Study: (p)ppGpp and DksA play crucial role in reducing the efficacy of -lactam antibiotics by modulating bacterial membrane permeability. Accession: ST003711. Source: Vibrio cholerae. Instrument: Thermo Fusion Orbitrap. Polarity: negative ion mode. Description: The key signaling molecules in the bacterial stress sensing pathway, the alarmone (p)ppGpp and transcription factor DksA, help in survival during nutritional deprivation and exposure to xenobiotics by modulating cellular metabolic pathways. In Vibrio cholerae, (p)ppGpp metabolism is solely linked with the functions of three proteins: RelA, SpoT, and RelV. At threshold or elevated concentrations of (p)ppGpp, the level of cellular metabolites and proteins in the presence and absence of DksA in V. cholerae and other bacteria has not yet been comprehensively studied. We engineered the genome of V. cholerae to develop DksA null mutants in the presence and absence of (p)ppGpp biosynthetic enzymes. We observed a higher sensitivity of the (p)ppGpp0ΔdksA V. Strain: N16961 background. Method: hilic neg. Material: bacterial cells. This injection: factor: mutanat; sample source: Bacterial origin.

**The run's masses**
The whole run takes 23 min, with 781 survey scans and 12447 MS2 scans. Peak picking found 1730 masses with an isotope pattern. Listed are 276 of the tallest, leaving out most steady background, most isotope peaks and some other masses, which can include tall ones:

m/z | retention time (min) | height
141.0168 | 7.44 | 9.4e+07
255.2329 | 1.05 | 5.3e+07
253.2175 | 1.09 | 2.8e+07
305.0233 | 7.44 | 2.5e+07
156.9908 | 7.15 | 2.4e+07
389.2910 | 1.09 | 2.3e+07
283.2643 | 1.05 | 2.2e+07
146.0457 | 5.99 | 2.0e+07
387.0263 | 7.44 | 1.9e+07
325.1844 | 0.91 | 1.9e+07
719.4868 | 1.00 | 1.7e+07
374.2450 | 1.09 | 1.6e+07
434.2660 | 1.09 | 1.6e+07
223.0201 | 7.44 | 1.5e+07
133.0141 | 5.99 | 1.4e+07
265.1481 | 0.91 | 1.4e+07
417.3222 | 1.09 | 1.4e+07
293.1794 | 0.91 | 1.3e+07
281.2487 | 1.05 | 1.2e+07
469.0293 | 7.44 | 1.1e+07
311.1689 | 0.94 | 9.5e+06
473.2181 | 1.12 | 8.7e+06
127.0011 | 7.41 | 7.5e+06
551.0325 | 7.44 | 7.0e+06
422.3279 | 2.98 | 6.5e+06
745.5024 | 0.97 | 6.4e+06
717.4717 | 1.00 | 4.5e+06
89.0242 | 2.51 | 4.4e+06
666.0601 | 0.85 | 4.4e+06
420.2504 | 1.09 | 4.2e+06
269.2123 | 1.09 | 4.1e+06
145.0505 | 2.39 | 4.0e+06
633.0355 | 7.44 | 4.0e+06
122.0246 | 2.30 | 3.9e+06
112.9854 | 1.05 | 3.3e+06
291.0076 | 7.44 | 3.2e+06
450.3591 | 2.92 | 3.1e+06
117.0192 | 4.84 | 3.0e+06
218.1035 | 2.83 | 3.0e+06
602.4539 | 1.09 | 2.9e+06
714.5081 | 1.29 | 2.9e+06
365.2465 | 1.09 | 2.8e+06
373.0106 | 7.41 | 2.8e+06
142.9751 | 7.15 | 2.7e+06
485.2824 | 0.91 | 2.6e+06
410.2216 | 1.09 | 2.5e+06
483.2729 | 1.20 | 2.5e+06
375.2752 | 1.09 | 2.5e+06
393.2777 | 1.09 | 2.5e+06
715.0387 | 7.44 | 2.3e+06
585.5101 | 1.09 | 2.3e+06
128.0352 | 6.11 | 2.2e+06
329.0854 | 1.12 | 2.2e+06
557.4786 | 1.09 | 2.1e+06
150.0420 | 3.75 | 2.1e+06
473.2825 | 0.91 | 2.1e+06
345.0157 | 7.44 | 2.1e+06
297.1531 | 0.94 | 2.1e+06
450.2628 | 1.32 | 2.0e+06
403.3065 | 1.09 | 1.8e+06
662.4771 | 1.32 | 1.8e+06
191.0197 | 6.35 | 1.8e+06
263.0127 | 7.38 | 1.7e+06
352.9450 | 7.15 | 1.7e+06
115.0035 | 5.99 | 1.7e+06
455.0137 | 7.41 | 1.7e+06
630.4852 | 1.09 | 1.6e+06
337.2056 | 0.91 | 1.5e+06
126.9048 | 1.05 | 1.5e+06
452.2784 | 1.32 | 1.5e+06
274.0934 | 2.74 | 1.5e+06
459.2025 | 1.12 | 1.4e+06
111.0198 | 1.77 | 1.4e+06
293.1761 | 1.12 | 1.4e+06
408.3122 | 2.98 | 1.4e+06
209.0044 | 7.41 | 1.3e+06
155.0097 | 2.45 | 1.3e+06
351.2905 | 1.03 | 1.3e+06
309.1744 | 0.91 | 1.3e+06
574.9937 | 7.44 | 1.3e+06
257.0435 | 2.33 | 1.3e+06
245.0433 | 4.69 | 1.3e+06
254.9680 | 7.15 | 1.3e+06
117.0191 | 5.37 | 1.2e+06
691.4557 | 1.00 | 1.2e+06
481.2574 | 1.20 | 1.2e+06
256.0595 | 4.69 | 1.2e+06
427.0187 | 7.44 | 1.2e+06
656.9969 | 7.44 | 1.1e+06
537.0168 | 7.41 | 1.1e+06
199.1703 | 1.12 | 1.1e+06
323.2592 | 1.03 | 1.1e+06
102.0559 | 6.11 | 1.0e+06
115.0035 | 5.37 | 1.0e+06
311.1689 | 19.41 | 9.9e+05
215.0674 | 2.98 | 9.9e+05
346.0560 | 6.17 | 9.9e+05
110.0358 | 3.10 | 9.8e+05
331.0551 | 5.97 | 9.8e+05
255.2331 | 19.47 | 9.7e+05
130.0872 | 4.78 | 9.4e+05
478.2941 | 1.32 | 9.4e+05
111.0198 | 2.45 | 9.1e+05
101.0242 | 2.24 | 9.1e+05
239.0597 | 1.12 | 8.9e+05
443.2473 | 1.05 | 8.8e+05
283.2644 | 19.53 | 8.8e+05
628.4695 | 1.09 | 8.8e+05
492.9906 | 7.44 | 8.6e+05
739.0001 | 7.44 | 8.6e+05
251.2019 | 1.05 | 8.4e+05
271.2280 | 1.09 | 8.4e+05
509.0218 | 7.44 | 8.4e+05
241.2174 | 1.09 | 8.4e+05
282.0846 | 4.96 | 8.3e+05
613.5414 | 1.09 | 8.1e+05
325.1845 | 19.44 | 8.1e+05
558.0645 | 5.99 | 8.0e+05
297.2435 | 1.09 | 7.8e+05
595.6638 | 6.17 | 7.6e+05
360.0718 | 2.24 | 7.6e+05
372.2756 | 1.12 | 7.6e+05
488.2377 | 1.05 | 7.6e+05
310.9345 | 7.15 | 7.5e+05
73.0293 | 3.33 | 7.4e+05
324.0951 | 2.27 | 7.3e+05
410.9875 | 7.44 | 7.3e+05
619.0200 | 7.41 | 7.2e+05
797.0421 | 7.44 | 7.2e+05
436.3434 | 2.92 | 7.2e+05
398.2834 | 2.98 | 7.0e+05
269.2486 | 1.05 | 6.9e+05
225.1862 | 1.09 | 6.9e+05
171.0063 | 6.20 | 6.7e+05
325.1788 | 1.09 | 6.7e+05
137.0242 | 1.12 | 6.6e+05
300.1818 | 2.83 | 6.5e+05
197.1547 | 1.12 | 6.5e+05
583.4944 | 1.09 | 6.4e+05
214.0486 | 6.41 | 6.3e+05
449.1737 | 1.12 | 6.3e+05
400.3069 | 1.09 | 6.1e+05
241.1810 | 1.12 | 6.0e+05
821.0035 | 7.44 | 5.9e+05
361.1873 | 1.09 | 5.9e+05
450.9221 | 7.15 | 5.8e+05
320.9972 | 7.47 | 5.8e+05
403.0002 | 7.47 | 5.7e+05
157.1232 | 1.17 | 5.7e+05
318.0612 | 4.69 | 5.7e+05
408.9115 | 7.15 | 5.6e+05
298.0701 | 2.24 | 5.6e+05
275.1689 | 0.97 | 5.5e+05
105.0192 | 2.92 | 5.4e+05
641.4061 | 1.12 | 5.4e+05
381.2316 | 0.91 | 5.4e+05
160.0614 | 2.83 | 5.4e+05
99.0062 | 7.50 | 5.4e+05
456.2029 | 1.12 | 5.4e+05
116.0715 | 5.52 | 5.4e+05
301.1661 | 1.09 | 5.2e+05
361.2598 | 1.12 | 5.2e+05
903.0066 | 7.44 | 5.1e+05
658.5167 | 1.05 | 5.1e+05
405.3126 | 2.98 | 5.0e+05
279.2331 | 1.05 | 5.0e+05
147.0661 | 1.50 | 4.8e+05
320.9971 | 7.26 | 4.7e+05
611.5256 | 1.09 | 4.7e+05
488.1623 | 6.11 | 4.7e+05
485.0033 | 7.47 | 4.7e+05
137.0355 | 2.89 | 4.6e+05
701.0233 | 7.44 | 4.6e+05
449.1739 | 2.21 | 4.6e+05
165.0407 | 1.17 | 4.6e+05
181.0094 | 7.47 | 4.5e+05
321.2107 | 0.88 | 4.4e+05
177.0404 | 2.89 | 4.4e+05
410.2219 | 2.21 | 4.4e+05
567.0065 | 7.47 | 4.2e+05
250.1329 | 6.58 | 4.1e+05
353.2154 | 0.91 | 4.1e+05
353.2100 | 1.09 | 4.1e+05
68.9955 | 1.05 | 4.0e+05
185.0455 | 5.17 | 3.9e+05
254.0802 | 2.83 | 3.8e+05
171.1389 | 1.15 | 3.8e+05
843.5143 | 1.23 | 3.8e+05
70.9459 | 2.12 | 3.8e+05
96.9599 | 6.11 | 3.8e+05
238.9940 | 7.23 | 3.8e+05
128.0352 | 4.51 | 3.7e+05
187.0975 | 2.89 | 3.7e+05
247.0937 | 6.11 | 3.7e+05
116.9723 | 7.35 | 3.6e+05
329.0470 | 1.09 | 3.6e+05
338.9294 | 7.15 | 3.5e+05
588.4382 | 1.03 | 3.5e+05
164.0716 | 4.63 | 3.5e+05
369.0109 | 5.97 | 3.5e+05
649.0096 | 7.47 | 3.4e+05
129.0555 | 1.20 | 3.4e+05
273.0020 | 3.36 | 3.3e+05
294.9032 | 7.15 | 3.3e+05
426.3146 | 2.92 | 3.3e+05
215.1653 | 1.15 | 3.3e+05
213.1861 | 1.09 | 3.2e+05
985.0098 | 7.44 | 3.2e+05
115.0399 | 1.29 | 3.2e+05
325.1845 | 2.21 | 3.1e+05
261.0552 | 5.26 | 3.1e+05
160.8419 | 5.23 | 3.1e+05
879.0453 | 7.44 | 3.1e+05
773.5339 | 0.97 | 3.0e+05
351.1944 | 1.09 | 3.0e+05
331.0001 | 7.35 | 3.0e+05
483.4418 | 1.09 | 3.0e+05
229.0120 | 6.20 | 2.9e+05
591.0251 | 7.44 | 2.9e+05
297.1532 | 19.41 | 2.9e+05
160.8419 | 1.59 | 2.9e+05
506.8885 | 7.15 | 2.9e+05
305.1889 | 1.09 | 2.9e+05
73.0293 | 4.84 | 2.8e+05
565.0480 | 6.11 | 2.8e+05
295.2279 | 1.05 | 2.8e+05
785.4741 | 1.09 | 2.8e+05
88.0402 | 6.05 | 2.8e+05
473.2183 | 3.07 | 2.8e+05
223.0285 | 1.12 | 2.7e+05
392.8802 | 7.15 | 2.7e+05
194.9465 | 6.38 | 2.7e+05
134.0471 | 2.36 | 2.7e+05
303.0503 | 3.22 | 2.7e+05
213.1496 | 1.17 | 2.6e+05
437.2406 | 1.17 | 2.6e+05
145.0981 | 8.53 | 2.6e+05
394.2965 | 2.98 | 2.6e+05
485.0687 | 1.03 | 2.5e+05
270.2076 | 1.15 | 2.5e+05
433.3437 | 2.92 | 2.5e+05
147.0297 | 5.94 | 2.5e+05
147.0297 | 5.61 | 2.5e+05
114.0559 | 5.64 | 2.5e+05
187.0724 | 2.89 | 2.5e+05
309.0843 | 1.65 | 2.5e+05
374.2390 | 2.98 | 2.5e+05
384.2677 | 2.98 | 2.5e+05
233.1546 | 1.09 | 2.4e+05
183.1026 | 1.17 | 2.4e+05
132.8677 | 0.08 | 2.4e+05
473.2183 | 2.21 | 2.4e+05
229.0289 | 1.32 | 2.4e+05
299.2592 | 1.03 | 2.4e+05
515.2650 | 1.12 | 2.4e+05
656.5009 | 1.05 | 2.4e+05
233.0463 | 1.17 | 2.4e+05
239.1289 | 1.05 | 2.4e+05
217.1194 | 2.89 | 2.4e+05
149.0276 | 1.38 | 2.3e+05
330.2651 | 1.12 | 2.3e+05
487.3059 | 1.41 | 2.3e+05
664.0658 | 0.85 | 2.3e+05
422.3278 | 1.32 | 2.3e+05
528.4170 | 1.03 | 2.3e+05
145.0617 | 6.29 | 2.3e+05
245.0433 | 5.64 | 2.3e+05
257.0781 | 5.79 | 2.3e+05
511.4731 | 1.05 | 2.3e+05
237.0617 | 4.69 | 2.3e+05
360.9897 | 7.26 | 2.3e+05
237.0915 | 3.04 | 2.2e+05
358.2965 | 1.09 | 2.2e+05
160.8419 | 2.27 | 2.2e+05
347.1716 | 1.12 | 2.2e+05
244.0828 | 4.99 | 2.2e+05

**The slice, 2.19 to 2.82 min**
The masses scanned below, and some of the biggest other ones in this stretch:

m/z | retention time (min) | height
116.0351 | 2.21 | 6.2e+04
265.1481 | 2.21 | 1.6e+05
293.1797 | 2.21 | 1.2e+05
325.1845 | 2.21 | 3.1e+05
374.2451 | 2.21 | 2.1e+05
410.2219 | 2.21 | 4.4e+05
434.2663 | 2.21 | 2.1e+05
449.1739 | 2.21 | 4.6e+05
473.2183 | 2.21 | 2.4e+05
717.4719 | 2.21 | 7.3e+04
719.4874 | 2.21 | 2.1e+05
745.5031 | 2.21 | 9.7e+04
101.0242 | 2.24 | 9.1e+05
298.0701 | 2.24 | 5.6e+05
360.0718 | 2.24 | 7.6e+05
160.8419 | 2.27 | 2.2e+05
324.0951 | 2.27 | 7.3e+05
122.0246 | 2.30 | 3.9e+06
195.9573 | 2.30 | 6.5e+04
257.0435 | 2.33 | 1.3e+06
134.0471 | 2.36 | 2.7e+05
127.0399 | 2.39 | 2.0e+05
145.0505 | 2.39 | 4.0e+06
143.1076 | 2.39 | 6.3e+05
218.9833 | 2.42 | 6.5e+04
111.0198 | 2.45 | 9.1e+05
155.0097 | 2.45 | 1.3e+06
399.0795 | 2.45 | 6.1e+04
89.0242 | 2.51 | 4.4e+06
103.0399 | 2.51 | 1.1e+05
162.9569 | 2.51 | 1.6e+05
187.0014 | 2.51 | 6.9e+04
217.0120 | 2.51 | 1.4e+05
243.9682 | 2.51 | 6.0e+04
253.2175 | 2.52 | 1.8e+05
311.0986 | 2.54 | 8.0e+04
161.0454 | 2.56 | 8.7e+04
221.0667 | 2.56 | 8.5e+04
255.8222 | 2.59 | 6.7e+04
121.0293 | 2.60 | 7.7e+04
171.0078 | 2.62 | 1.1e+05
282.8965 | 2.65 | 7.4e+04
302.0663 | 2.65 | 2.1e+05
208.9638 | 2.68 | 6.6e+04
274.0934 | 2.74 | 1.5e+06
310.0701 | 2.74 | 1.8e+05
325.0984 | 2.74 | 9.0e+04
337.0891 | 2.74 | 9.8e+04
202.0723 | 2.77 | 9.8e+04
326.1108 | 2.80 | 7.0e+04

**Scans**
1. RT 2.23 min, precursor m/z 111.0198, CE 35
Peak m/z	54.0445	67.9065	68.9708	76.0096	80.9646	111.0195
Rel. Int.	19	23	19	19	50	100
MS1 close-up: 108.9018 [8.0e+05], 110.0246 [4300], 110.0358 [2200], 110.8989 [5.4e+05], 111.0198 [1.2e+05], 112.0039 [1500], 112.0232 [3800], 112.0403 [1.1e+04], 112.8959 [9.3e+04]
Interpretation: Likely inorganic or metal-containing ion. Confidence 0.65. The spectrum may be mixed.

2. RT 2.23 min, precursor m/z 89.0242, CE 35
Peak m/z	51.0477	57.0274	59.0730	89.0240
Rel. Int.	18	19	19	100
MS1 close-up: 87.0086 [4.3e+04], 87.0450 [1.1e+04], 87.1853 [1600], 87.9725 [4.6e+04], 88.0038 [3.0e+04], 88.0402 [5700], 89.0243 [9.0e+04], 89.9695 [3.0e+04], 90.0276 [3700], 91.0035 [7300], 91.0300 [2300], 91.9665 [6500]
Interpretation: Best ion formula, uncertain: C3H5O3-. This scan alone may not settle the call.

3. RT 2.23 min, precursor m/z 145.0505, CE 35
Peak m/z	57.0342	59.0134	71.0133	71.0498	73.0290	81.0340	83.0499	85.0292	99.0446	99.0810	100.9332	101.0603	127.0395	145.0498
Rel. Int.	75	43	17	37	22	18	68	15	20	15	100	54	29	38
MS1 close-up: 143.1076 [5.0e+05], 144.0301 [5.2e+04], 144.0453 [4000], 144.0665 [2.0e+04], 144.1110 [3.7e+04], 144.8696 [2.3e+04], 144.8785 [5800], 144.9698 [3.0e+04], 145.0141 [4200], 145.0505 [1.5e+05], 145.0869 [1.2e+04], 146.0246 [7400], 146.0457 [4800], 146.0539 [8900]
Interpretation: Ion formula C6H9O4-; adduct and structure open. Confidence 1.00.
Peak assignments: 57.0342 C3H5O- (C3H4O3 lost) | 59.0134 C2H3O2- (C4H6O2 lost) | 71.0133 C3H3O2- (C3H6O2 lost) | 71.0498 C4H7O- (C2H2O3 lost) | 73.0290 C3H5O2- (C3H4O2 lost) | 81.0340 C5H5O- (CH2O2 + H2O lost) | 83.0499 C5H7O- (CH2O3 lost) | 85.0292 C4H5O2- (C2H4O2 lost) | 99.0446 C5H7O2- (CH2O2 lost) | 101.0603 C5H9O2- (CO2 lost) | 127.0395 C6H7O3- (H2O lost) | 145.0498 C6H9O4- (precursor)

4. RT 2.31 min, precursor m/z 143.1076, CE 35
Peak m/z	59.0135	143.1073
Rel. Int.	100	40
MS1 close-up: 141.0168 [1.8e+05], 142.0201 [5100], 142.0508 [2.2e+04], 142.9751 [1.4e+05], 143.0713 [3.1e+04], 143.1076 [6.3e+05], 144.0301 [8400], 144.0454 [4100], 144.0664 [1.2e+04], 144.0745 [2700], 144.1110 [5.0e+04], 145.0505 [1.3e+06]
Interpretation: Ion C8H15O2-, likely [M-H]- of C8H16O2; structure open. This scan alone may not settle the call. Confidence 0.75.
Peak assignments: 59.0135 C2H3O2- (C6H12 lost) | 143.1073 C8H15O2- (precursor)
Chance of each structure for C8H16O2 [M-H]-: Hexyl acetate, CCCCCCOC(C)=O, p=22% | not listed, p=78%

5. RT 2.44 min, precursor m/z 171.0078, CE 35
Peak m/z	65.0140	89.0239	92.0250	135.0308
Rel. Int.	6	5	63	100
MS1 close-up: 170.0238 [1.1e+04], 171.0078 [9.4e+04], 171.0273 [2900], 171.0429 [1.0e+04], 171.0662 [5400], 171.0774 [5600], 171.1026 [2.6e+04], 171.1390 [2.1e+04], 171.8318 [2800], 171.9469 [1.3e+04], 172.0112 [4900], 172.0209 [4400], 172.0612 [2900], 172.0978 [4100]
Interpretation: Ion formula C5H4ClN4O-; adduct and structure open. Confidence 1.00.
Peak assignments: 65.0140 C3HN2- | 92.0250 C4H2N3- (CH2ClNO lost) | 135.0308 C5H3N4O- (HCl lost)

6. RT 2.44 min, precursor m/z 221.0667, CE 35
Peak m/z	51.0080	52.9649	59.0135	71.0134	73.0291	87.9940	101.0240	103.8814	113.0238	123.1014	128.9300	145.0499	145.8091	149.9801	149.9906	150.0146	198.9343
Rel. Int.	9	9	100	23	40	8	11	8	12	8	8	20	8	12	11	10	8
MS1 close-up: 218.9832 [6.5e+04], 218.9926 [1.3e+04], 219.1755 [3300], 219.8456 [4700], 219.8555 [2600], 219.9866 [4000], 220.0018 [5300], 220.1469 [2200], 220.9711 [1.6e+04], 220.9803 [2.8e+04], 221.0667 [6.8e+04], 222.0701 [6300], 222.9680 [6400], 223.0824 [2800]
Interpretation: Ion formula C8H13O7-; adduct and structure open. Confidence 1.00.
Peak assignments: 59.0135 C2H3O2- | 71.0134 C3H3O2- | 73.0291 C3H5O2- | 101.0240 C4H5O3- | 113.0238 C5H5O3- | 145.0499 C6H9O4- (C2H4O3 lost)

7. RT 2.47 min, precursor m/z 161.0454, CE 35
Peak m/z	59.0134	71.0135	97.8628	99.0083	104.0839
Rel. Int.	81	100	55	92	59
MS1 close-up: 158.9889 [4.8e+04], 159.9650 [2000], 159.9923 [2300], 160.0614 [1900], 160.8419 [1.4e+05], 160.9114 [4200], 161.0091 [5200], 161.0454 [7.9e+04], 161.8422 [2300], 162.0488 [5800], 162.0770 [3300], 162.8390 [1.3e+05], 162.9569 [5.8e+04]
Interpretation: Ion formula C6H9O5-; adduct and structure open. Confidence 0.99.
Peak assignments: 59.0134 C2H3O2- | 71.0135 C3H3O2- (C3H6O3 lost) | 99.0083 C4H3O3- (C2H6O2 lost)

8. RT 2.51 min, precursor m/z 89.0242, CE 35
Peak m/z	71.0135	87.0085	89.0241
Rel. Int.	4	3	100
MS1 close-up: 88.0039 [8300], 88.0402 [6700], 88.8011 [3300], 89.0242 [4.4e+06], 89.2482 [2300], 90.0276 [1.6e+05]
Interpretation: Ion C3H5O3-, likely [M-H]- of C3H6O3; structure open. Confidence 0.97.
Peak assignments: 71.0135 C3H3O2- (H2O lost) | 89.0241 C3H5O3- (precursor)
Chance of each structure for C3H6O3 [M-H]-: Lactic acid, CC(O)C(=O)O, p=36% | Dihydroxyacetone, O=C(CO)CO, p=8% | not listed, p=56%

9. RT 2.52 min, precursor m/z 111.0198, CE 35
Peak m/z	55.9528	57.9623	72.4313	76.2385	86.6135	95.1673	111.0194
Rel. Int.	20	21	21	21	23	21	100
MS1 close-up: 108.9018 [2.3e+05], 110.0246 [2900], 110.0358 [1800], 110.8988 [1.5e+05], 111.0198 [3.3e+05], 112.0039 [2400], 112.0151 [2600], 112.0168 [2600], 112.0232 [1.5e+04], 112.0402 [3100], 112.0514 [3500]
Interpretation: Ion formula C4H3N2O2-; adduct and structure open. May be an in-source fragment. Much of the strong signal is not assigned to this ion.

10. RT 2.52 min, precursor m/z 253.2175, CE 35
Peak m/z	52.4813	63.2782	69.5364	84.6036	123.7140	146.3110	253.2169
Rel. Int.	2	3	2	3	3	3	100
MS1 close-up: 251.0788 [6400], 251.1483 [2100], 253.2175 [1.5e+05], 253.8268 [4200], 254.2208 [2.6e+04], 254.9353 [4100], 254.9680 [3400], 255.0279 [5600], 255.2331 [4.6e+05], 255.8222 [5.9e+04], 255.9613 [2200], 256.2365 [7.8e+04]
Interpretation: Best ion formula, uncertain: C16H29O2-. This scan alone may not settle the call.

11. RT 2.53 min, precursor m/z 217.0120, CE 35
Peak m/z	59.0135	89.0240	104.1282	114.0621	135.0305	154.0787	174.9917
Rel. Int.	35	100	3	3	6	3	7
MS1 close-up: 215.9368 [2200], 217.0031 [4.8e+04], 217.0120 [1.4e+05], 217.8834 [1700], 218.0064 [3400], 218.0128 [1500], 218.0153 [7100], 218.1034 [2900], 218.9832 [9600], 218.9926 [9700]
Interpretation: Tentative formulas, best first: C4H10O8P- 0.91. If C4H10O8P-: assigned product ions: 89.0240 C3H5O3-, 59.0135 C2H3O2-.

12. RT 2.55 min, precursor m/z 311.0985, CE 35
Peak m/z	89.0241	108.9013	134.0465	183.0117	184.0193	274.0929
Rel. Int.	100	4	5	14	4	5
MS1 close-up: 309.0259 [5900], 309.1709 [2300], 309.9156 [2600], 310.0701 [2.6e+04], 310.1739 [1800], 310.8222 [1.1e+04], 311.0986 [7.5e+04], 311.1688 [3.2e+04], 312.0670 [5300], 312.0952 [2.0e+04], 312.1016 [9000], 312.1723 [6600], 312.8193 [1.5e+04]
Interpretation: Tentative formulas, best first: C11H19O10- 0.88. If right, neutral C11H20O10, [M-H]-.

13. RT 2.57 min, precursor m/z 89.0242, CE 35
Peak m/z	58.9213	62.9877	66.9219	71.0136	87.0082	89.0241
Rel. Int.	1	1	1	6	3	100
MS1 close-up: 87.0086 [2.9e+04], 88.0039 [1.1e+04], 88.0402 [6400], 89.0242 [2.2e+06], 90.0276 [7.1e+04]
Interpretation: Ion C3H5O3-, likely [M-H]- of C3H6O3; structure open. Confidence 0.74.
Peak assignments: 71.0136 C3H3O2- (H2O lost) | 89.0241 C3H5O3- (precursor)
Chance of each structure for C3H6O3 [M-H]-: Dihydroxyacetone, O=C(CO)CO, p=26% | Lactic acid, CC(O)C(=O)O, p=4% | 1,1-dihydroxypropan-2-one, CC(=O)C(O)O, p=3% | not listed, p=67%

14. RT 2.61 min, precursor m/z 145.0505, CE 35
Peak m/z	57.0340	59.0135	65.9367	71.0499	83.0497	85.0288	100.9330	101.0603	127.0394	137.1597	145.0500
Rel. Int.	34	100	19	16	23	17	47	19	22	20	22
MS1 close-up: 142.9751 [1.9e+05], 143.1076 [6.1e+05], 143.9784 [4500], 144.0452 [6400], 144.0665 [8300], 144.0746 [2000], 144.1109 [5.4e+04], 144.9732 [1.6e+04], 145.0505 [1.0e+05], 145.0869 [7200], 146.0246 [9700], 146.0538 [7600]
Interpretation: Ion formula C6H9O4-; adduct and structure open. Confidence 0.98.
Peak assignments: 57.0340 C3H5O- (C3H4O3 lost) | 59.0135 C2H3O2- (C4H6O2 lost) | 71.0499 C4H7O- (C2H2O3 lost) | 83.0497 C5H7O- (CH2O3 lost) | 85.0288 C4H5O2- (C2H4O2 lost) | 101.0603 C5H9O2- (CO2 lost) | 127.0394 C6H7O3- (H2O lost) | 145.0500 C6H9O4- (precursor)

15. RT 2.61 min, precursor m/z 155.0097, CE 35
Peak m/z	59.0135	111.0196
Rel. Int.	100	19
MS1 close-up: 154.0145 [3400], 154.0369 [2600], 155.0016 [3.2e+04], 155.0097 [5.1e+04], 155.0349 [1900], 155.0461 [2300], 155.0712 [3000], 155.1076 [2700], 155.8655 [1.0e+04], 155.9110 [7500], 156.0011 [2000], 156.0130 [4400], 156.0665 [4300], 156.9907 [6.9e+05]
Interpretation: Ion C5H3N2O4-, likely [M-H]- of C5H4N2O4; structure open. Confidence 0.89.
Peak assignments: 59.0135 C2H3O2- (C3N2O2 lost) | 111.0196 C4H3N2O2- (CO2 lost)
Chance of each structure for C5H4N2O4 [M-H]-: Orotic acid, O=C(O)c1cc(O)nc(O)n1, p=15% | not listed, p=85%

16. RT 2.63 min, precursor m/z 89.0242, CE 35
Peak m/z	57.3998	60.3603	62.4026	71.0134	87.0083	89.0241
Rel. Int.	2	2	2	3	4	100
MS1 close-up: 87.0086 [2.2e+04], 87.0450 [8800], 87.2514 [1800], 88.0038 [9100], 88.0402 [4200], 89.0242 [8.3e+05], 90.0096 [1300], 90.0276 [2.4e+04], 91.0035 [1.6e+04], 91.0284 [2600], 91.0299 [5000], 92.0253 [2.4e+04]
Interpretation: Ion C3H5O3-, likely [M-H]- of C3H6O3; structure open.

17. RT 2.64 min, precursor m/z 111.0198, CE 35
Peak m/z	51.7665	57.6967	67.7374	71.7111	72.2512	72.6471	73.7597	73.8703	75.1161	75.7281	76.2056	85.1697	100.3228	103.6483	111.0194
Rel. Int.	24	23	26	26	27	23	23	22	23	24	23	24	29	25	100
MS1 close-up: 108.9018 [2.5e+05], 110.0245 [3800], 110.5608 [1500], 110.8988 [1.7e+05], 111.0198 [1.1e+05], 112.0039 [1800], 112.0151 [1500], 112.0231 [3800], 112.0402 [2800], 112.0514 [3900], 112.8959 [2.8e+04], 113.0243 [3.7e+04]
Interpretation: Ion formula C4H3N2O2-; adduct and structure open. This scan alone may not settle the call. Much of the strong signal is not assigned to this ion. The spectrum may be mixed.

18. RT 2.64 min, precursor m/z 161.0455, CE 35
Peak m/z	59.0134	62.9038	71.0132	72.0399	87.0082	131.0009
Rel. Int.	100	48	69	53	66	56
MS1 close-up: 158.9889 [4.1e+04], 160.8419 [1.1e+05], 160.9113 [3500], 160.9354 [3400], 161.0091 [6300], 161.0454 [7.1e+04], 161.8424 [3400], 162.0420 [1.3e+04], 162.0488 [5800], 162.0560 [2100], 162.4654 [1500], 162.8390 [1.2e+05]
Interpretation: Ion formula C6H9O5-; adduct and structure open. Confidence 0.99.
Peak assignments: 59.0134 C2H3O2- | 71.0132 C3H3O2- (C3H6O3 lost) | 87.0082 C3H3O3- (C3H6O2 lost)

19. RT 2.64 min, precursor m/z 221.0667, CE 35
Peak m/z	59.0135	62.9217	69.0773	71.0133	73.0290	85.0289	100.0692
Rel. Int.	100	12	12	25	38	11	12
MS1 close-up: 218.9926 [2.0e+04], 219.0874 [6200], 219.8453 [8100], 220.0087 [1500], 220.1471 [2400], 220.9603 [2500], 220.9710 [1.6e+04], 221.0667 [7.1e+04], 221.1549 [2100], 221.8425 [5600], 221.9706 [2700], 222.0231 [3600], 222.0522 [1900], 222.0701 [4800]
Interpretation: Ion formula C8H13O7-; adduct and structure open. Confidence 1.00. Likely class: Organooxygen compounds.
Peak assignments: 59.0135 C2H3O2- | 71.0133 C3H3O2- | 73.0290 C3H5O2- | 85.0289 C4H5O2-

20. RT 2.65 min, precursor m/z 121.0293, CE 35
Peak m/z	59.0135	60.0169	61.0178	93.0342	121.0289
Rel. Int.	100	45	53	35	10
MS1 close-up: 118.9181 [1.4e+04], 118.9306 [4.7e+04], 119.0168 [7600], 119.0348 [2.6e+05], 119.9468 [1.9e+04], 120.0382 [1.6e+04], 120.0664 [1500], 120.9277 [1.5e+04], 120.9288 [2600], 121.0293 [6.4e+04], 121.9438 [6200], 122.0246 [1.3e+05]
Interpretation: Ion C7H5O2-, likely [M-H]- of C7H6O2; structure open.

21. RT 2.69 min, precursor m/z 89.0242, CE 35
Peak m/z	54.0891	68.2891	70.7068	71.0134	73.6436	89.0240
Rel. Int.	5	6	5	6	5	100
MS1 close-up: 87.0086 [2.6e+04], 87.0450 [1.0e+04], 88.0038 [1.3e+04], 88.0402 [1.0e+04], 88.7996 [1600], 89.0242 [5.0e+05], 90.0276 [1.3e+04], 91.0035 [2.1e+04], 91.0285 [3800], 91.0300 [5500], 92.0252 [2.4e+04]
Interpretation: Ion formula C3H5O3-; adduct and structure open. This scan alone may not settle the call.

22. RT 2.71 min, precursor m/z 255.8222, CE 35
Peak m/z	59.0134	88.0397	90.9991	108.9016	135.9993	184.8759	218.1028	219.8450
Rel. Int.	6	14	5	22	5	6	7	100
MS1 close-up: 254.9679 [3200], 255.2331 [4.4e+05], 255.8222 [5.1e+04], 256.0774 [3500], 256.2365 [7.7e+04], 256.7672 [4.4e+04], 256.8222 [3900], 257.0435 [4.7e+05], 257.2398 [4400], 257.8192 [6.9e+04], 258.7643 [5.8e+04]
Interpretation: Likely inorganic or metal-containing ion. This scan alone may not settle the call. Confidence 0.78. The spectrum may be mixed.

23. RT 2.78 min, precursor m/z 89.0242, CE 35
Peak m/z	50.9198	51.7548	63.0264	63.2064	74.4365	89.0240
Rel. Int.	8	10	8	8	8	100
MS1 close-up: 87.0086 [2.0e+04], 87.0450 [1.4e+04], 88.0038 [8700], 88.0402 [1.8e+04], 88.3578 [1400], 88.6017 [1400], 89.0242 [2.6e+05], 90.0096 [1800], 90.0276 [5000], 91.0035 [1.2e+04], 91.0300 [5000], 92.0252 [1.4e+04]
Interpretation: Best ion formula, uncertain: C3H5O3-. This scan alone may not settle the call.

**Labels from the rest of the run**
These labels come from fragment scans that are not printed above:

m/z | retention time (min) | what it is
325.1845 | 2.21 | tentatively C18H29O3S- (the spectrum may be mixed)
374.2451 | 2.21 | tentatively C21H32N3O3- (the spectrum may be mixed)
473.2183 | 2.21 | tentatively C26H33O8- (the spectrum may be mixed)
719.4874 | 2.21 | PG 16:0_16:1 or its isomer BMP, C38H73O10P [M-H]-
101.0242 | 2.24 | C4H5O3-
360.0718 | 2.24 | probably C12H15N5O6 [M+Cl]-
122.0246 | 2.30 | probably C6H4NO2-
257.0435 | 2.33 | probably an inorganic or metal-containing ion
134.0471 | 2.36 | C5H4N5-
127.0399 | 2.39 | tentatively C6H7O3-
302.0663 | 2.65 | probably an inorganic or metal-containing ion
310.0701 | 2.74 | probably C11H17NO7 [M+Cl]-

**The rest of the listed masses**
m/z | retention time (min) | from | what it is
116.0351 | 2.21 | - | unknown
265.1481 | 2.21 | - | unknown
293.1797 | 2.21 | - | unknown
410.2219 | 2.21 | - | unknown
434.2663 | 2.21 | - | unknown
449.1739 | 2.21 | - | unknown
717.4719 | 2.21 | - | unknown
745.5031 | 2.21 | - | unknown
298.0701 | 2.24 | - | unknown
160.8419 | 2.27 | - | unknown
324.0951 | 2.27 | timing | probably [M-H]- of the molecule that gives 360.0718 (C12H15N5O6)
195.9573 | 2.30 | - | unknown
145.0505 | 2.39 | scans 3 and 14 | C6H9O4-
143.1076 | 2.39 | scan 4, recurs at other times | probably C8H16O2 [M-H]- (perhaps background, or a peak's tail)
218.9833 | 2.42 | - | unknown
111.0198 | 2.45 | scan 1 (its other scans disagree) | probably an inorganic or metal-containing ion
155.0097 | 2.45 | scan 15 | probably C5H4N2O4 [M-H]-
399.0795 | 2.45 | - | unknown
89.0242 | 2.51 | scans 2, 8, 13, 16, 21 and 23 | probably C3H6O3 [M-H]-
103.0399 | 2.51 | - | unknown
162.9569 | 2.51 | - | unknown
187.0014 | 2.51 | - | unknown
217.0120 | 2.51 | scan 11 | unknown
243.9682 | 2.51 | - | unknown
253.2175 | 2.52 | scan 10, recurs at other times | tentatively C16H29O2- (perhaps background, or a peak's tail)
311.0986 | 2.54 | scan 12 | unknown
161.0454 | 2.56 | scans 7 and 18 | C6H9O5-
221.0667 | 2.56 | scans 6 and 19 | C8H13O7-
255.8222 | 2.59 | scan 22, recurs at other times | probably an inorganic or metal-containing ion (perhaps background, or a peak's tail)
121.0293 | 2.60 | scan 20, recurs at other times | probably C7H6O2 [M-H]- (perhaps background, or a peak's tail)
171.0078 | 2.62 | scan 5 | C5H4ClN4O-
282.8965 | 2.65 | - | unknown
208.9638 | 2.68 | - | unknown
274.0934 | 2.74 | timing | probably [M-H]- of the molecule that gives 310.0701 (C11H17NO7)
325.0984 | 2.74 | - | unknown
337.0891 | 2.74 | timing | probably [M+NO3]- of the molecule that gives 310.0701 (C11H17NO7)
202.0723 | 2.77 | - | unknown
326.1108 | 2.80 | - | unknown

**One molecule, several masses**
- At 2.24 min, 2 masses probably come from one molecule, C12H15N5O6: 360.0718 [M+Cl]- and 324.0951 [M-H]-.
- At 2.74 min, 3 masses probably come from one molecule, C11H17NO7: 310.0701 [M+Cl]-, 274.0934 [M-H]- and 337.0891 [M+NO3]-.